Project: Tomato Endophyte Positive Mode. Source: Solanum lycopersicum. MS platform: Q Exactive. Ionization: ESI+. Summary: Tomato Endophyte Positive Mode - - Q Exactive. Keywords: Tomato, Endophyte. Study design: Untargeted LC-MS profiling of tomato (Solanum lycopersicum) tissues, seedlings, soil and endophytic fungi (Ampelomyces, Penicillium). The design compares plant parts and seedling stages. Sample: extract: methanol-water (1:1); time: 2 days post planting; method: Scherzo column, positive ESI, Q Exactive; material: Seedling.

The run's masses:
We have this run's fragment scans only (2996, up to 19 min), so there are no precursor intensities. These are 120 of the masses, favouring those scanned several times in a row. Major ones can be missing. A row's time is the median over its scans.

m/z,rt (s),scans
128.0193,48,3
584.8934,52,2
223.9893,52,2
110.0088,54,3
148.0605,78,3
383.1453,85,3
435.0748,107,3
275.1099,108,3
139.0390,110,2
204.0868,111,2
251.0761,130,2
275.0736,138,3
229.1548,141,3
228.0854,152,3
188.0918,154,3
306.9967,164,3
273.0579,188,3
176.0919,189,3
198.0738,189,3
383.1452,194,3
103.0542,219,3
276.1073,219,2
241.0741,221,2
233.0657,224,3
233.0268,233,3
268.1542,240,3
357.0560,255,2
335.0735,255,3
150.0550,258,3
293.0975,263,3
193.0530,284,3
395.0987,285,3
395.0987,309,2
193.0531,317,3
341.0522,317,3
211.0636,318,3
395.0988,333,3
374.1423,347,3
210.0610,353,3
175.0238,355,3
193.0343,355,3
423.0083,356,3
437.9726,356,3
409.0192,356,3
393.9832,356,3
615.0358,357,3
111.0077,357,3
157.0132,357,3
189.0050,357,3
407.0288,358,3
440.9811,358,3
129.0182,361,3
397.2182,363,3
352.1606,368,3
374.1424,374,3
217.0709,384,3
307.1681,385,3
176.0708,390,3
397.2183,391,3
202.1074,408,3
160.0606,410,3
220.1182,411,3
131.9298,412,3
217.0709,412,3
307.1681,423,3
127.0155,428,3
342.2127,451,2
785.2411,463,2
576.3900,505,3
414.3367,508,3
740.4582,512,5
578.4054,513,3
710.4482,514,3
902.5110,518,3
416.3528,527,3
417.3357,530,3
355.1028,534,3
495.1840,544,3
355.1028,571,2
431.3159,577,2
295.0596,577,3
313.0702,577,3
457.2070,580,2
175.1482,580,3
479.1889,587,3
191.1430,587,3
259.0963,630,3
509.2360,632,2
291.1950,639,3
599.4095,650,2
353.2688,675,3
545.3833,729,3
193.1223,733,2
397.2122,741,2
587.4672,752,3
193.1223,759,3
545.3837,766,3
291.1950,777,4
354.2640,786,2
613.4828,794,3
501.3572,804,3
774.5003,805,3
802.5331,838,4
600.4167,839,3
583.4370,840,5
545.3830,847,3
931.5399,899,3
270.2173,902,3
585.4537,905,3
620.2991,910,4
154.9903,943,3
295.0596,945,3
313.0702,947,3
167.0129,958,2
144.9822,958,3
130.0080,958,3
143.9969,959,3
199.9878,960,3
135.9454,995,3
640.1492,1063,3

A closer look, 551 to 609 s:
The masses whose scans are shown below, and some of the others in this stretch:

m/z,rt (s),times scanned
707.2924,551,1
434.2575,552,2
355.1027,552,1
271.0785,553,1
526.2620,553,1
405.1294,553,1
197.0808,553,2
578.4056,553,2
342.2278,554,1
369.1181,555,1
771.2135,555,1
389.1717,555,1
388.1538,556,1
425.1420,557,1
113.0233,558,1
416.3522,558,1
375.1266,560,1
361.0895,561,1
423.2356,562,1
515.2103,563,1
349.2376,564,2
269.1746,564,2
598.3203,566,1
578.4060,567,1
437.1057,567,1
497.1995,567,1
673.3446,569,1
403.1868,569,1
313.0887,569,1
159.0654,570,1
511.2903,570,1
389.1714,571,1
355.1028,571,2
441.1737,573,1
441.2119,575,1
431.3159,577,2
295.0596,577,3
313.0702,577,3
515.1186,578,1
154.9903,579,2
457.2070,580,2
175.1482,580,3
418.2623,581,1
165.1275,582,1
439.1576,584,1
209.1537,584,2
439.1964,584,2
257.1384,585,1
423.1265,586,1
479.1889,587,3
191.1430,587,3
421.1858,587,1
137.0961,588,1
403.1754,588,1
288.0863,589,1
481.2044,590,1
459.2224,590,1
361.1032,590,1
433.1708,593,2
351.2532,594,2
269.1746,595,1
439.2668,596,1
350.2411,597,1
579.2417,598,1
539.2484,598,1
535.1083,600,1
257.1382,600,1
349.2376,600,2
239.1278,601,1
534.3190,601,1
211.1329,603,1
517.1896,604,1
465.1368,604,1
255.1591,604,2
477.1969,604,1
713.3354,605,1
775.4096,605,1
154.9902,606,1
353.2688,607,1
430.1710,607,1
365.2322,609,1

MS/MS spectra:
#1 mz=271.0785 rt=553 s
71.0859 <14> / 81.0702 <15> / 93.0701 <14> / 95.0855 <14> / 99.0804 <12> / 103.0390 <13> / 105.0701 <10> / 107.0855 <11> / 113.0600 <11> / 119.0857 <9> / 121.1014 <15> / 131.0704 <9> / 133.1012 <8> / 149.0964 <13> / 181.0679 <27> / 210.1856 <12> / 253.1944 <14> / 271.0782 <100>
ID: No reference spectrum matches. No confident formula. By mass alone: 103.0390 C4H7O3+, 99.0804 C6H11O+, 93.0701 C7H9+, 81.0702 C6H9+, 71.0859 C5H11+.

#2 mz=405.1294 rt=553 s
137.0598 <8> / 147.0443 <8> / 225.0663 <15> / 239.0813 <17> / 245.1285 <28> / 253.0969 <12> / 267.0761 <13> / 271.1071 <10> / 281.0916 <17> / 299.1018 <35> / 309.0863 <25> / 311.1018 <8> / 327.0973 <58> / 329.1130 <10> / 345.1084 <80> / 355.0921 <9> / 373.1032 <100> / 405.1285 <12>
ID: Assigned ions: 373.1032 C18H17N2O7+, 345.1084 C17H17N2O6+, 327.0973 C17H15N2O5+, 309.0863 C17H13N2O4+, 299.1018 C16H15N2O4+, 245.1285 C14H17N2O2+. Likely formula C19H20N2O8 ([M+H]+, ion C19H21N2O8+).

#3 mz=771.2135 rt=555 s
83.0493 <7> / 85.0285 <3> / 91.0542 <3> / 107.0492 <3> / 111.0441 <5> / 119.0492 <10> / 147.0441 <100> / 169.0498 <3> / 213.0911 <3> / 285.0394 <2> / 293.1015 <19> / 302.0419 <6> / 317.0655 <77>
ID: Peaks explained: 317.0655 C16H13O7+, 293.1015 C15H17O6+, 147.0441 C9H7O2+, 119.0492 C8H7O+. Ion formula C37H39O18+; adduct and structure open. Class: Flavonoids.

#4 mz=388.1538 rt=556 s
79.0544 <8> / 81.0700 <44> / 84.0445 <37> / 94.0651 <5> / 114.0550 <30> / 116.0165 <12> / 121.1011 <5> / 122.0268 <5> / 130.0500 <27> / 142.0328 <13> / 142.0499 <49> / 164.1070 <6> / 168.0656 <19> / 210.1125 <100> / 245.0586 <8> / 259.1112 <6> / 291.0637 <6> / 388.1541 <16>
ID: Fragments: 210.1125 C11H16NO3+, 142.0499 C6H8NO3+, 130.0500 C5H8NO3+, 114.0550 C5H8NO2+, 84.0445 C4H6NO+, 81.0700 C6H9+. Likely formula C16H25N3O6S ([M+H]+, ion C16H26N3O6S+). Class: Carboxylic acids and derivatives.

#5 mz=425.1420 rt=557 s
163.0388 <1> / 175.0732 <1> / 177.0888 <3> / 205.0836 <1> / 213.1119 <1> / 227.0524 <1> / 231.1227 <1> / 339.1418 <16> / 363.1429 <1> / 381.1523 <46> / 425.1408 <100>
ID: Assigned product ions: 381.1523 C17H26NaO8+, 339.1418 C15H24NaO7+, 177.0888 C9H14NaO2+. Likely formula C18H26O10 ([M+Na]+, ion C18H26NaO10+).

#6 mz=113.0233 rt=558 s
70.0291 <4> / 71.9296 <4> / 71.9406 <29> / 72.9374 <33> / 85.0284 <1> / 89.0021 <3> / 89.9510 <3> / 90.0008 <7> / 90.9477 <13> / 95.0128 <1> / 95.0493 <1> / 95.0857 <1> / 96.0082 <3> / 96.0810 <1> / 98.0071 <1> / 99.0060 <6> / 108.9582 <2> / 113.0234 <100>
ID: Tentative composition C5H5O3+. Possibly formed in the source.

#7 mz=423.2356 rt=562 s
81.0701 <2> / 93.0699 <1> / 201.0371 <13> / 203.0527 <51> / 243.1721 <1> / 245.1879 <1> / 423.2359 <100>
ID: Peaks explained: 203.0527 C6H12NaO6+, 201.0371 C6H10NaO6+. Likely formula C21H36O7 ([M+Na]+, ion C21H36NaO7+).

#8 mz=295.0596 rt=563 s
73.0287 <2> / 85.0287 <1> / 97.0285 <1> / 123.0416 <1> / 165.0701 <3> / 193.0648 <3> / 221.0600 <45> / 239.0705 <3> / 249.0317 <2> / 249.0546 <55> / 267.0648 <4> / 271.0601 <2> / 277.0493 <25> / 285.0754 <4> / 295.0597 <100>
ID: Assigned ions: 249.0546 C16H9O3+, 221.0600 C15H9O2+. Ion formula C17H11O5+; adduct and structure open.

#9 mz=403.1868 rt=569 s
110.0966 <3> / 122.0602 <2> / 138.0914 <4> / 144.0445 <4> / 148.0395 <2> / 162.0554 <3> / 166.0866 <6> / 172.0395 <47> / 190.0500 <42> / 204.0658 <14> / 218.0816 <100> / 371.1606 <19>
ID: Assigned product ions: 218.0816 C12H12NO3+, 190.0500 C10H8NO3+, 172.0395 C10H6NO2+. Likely formula C21H26N2O6 ([M+H]+, ion C21H27N2O6+).

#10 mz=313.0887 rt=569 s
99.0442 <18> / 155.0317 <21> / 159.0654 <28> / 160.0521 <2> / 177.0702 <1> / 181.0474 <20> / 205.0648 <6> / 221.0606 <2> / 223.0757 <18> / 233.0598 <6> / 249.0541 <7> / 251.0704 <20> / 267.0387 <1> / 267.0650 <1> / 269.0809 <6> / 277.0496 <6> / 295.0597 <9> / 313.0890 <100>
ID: Tentative composition C12H18NaO8+. This scan alone may not settle the call.

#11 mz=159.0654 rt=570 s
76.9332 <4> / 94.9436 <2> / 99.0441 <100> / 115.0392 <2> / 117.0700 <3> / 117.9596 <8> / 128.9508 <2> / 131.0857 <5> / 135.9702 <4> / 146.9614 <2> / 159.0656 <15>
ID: Tentative composition C7H11O4+.
Candidates for C7H10O4 [M+H]+, with the chance of each:
- 2-acetyloxyprop-2-enyl acetate, C=C(COC(C)=O)OC(C)=O, p=0.07
- [(E)-3-acetyloxyprop-2-enyl] acetate, CC(=O)OC=CCOC(C)=O, p=0.06
- something else, p=0.87

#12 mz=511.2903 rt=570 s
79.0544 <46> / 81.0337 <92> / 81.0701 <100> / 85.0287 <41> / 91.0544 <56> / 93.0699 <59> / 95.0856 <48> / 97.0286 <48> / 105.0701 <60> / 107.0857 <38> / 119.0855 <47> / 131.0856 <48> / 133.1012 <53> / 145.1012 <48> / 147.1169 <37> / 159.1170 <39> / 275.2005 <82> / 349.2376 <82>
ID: Tentative composition C27H43O9+.

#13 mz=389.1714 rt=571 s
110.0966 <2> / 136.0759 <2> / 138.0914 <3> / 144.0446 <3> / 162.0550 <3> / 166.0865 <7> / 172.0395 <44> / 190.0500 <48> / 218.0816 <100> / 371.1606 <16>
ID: Assigned ions: 371.1606 C20H23N2O5+, 218.0816 C12H12NO3+, 190.0500 C10H8NO3+, 172.0395 C10H6NO2+, 166.0865 C9H12NO2+. Tentative composition C20H25N2O6+.

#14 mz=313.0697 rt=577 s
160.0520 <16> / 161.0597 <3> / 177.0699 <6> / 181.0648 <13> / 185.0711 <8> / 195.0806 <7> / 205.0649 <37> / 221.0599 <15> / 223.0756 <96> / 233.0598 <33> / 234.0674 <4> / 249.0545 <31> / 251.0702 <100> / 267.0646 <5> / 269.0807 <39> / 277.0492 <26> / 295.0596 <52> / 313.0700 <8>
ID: Fragment formulas: 295.0596 C17H11O5+, 251.0702 C16H11O3+, 223.0756 C15H11O2+. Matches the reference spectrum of 4-(3,4-dihydroxyphenyl)-6,7-dihydroxynaphthalene-2-carboxylic acid. Formula C17H12O6, ion [M+H]+, structure O=C(O)c1cc(-c2ccc(O)c(O)c2)c2cc(O)c(O)cc2c1. (Benzenoids > Naphthalenes)

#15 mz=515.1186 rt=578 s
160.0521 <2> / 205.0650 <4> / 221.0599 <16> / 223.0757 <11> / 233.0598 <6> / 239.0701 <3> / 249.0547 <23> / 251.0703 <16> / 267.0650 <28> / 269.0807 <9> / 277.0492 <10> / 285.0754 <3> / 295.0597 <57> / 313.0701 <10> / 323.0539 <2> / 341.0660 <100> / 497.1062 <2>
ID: Assigned ions: 341.0660 C18H13O7+, 295.0597 C17H11O5+, 267.0650 C16H11O4+, 251.0703 C16H11O3+, 249.0547 C16H9O3+, 221.0599 C15H9O2+. Ion formula C25H23O12+; adduct and structure open.

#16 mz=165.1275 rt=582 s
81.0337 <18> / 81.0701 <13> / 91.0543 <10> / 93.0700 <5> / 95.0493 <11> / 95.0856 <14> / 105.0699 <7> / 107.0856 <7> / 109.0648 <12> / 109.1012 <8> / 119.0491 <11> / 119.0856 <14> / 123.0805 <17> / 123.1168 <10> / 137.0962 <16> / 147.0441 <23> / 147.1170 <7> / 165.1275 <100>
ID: Ion formula C11H17O+; adduct and structure open.

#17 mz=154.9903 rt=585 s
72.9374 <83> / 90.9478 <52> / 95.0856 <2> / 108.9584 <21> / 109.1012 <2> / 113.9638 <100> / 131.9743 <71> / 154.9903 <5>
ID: Reads as inorganic or metal-containing ion.

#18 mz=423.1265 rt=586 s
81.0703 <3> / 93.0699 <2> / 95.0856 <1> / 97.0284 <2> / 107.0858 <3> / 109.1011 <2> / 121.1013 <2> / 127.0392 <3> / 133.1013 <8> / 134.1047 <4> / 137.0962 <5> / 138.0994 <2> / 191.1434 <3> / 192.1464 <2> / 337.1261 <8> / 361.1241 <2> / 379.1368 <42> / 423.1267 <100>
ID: Assigned product ions: 379.1368 C17H24NaO8+, 337.1261 C15H22NaO7+, 137.0962 C9H13O+, 133.1013 C10H13+. Likely formula C18H24O10 ([M+Na]+, ion C18H24NaO10+).

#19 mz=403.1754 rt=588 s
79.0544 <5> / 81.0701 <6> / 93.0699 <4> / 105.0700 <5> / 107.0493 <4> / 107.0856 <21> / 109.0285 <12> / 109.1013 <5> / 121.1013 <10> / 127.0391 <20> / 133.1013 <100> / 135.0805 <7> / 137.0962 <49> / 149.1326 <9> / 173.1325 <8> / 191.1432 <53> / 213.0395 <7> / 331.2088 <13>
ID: Fragment formulas: 191.1432 C13H19O+, 137.0962 C9H13O+, 133.1013 C10H13+. Likely formula C22H26O7 ([M+H]+, ion C22H27O7+).

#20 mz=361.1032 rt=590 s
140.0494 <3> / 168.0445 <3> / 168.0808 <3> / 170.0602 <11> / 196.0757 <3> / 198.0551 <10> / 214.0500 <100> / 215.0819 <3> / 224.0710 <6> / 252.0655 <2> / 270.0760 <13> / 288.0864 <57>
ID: Peaks explained: 288.0864 C15H14NO5+, 270.0760 C15H12NO4+, 224.0710 C14H10NO2+, 214.0500 C12H8NO3+, 198.0551 C12H8NO2+, 170.0602 C11H8NO+. Tentative composition C17H17N2O7+.

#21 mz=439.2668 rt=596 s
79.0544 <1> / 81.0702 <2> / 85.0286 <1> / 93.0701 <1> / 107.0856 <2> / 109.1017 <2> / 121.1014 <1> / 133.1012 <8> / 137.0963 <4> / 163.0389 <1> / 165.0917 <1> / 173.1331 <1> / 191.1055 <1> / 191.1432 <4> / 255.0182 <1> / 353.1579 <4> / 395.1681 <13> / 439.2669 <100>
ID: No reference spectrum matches. No confident formula. By mass alone: 137.0963 C9H13O+, 133.1012 C10H13+, 109.1017 C8H13+, 107.0856 C8H11+, 81.0702 C6H9+.

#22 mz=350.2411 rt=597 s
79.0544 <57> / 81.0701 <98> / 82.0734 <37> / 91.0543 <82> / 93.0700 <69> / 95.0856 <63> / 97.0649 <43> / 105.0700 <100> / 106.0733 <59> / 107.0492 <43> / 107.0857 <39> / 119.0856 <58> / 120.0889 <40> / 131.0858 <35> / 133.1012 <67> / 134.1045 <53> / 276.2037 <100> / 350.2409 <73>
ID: Ion formula C21H33O4+; adduct and structure open. The selected precursor is its M+1 isotope peak.

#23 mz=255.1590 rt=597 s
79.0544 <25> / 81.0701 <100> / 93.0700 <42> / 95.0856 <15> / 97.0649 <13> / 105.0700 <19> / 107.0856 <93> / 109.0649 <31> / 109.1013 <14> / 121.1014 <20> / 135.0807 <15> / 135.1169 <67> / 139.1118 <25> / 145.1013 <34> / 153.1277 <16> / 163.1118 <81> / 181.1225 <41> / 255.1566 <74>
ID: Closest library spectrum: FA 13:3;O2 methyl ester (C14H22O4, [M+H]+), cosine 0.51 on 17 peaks; too weak to name it. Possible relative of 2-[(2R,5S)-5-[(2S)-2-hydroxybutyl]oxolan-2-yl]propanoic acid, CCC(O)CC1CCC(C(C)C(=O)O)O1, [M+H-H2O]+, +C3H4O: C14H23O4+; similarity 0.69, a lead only. Tentative formulas, best first: C14H23O4+ 0.87. Losses from the precursor: C6H10O4 to 109.1013. By mass alone: 163.1118 C11H15O+, 135.1169 C10H15+, 107.0856 C8H11+, 93.0700 C7H9+, 81.0701 C6H9+.

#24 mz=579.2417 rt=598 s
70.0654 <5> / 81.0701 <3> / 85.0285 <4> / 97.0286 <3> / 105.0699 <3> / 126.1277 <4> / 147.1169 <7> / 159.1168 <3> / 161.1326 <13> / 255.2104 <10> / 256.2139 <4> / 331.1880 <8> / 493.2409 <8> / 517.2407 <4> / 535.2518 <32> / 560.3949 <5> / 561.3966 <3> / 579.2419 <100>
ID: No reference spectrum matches. No confident formula. Losses from the precursor: CO2 to 535.2518, C3H2O3 to 493.2409. By mass alone: 161.1326 C12H17+, 147.1169 C11H15+, 126.1277 C8H16N+, 85.0285 C4H5O2+, 70.0654 C4H8N+. Often a marker: 70.0654 (proline immonium); isomers are possible.

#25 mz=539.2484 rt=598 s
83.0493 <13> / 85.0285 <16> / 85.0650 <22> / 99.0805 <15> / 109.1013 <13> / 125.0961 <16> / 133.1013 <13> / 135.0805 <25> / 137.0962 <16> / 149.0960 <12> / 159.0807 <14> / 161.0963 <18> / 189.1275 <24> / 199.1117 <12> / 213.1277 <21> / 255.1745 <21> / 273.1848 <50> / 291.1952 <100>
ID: Peaks explained: 291.1952 C18H27O3+, 273.1848 C18H25O2+, 255.1745 C18H23O+, 189.1275 C13H17O+, 135.0805 C9H11O+, 85.0650 C5H9O+. Likely formula C27H38O11 ([M+H]+, ion C27H39O11+).

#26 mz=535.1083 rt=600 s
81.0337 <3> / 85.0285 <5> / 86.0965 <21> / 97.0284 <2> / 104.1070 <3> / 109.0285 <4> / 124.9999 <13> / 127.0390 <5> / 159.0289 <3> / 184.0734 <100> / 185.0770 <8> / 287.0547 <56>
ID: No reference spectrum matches. No confident formula. By mass alone: 86.0965 C5H12N+, 85.0285 C4H5O2+.

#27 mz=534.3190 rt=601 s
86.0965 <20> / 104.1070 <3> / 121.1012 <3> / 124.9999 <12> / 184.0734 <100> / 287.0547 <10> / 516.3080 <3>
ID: Assigned ions: 184.0734 C5H15NO4P+, 124.9999 C2H6O4P+, 86.0965 C5H12N+. Probably PC 18:2, C26H48NO8P, as [M+H]+.

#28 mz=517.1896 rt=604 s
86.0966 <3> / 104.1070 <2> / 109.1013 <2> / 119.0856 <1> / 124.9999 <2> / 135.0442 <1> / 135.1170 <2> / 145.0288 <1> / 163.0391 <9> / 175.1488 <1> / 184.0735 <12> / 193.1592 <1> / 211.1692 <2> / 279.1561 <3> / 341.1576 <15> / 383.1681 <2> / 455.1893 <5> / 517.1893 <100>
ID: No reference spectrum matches. No confident formula. Losses from the precursor: C6H8O6 to 341.1576. By mass alone: 135.1170 C10H15+, 119.0856 C9H11+, 109.1013 C8H13+, 104.1070 C5H14NO+, 86.0966 C5H12N+.

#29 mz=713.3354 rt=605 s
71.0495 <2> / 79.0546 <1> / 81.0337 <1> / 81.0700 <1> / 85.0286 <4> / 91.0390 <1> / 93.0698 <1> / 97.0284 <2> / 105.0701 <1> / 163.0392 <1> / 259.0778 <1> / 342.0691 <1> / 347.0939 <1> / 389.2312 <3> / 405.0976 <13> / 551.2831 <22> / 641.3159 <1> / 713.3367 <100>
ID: Assigned product ions: 551.2831 C27H44NaO10+, 163.0392 C9H7O3+, 97.0284 C5H5O2+, 85.0286 C4H5O2+, 81.0700 C6H9+, 71.0495 C4H7O+. Tentative composition C33H54NaO15+.

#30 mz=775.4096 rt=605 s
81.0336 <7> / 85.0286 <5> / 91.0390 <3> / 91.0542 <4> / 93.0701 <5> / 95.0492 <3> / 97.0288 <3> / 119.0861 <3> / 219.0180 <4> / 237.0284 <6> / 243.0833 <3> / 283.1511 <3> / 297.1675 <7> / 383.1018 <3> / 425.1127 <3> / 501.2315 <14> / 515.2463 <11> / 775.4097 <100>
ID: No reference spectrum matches. No confident formula. By mass alone: 97.0288 C5H5O2+, 93.0701 C7H9+, 91.0542 C7H7+, 85.0286 C4H5O2+, 81.0336 C5H5O+. Often a marker: 91.0542 (benzyl or tropylium); isomers are possible.

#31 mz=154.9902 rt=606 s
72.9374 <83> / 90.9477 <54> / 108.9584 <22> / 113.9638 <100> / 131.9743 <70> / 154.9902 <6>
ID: Reads as inorganic or metal-containing ion.

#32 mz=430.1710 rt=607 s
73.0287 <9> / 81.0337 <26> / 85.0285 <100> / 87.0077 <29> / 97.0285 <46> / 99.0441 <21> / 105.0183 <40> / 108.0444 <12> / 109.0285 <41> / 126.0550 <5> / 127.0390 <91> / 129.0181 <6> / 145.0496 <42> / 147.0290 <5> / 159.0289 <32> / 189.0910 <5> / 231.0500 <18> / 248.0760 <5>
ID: [M+NH4]+ of C19H24O10; a weak lead is C=CCc1ccc(OC2OC(COC(=O)CC(=O)O)C(O)C(O)C2O)c(OC)c1 or something close to it.
Candidates for C19H24O10 [M+NH4]+, with the chance of each:
- C=CCc1ccc(OC2OC(COC(=O)CC(=O)O)C(O)C(O)C2O)c(OC)c1, p=0.26
- something else, p=0.74

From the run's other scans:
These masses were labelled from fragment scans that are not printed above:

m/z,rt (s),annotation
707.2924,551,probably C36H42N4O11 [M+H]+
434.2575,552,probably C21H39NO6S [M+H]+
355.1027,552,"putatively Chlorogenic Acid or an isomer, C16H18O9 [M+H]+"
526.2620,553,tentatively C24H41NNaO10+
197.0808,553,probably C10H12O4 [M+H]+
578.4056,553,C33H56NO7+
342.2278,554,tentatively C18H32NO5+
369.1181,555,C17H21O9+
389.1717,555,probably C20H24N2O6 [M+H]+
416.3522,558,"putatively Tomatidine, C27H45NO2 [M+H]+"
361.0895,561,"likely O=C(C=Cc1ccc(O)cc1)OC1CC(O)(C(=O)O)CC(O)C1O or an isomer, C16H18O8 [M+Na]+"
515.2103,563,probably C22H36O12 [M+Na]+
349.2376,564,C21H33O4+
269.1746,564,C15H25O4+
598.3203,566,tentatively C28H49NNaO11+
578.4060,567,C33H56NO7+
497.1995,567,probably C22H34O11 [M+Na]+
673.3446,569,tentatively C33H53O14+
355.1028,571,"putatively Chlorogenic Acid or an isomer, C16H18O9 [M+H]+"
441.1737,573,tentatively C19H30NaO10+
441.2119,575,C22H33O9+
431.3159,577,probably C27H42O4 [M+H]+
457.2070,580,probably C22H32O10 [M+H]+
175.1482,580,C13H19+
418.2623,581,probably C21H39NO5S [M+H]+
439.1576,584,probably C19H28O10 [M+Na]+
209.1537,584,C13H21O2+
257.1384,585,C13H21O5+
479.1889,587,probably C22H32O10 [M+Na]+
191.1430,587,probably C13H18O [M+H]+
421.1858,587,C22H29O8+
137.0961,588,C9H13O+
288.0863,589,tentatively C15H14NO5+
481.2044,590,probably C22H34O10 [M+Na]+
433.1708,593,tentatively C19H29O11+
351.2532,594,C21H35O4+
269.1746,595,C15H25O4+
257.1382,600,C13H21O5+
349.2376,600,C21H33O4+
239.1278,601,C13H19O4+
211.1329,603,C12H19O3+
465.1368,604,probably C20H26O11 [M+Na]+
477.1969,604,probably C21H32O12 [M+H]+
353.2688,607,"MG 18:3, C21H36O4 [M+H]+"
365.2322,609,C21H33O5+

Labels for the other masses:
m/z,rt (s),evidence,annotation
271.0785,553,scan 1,unlabelled
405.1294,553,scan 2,probably C19H20N2O8 [M+H]+
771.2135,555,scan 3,C37H39O18+
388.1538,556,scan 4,probably C16H25N3O6S [M+H]+
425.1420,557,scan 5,probably C18H26O10 [M+Na]+
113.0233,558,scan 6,tentatively C5H5O3+
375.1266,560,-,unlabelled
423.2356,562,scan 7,probably C21H36O7 [M+Na]+
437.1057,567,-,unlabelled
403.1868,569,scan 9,probably C21H26N2O6 [M+H]+
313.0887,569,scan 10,tentatively C12H18NaO8+
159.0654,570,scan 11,tentatively C7H11O4+
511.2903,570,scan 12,tentatively C27H43O9+
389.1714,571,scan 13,tentatively C20H25N2O6+
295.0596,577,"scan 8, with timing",probably [M+H-H2O]+ of the molecule that gives 313.0702 (C17H12O6)
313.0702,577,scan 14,"putatively 4-(3,4-dihydroxyphenyl)-6,7-dihydroxynaphthalene-2-carboxylic acid, C17H12O6 [M+H]+"
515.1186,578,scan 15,C25H23O12+
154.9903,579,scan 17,probably an inorganic or metal-containing ion
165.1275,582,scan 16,C11H17O+
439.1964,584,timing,probably [M+H-H2O]+ of the molecule that gives 457.2070 (C22H32O10)
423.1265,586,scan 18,probably C18H24O10 [M+Na]+
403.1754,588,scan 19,probably C22H26O7 [M+H]+
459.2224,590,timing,probably [M+H]+ of the molecule that gives 481.2044 (C22H34O10)
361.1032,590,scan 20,tentatively C17H17N2O7+
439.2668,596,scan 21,unlabelled
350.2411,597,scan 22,perhaps an isotope peak of C21H33O4+
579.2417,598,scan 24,unlabelled
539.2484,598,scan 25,probably C27H38O11 [M+H]+
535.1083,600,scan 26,unlabelled
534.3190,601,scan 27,"likely PC 18:2, C26H48NO8P [M+H]+"
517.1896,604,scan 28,unlabelled
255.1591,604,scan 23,unlabelled
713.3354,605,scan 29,tentatively C33H54NaO15+
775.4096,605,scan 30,unlabelled
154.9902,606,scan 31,probably an inorganic or metal-containing ion
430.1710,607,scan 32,"tentatively C=CCc1ccc(OC2OC(COC(=O)CC(=O)O)C(O)C(O)C2O)c(OC)c1 or an isomer, C19H24O10 [M+NH4]+"

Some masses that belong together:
- At 577 s, 2 masses probably come from one molecule, putatively 4-(3,4-dihydroxyphenyl)-6,7-dihydroxynaphthalene-2-carboxylic acid (C17H12O6): 313.0702 [M+H]+ and 295.0596 [M+H-H2O]+.
- At 580 s, 2 masses probably come from one molecule, C22H32O10: 457.2070 [M+H]+ and 439.1964 [M+H-H2O]+.
- At 590 s, 2 masses probably come from one molecule, C22H34O10: 481.2044 [M+Na]+ and 459.2224 [M+H]+.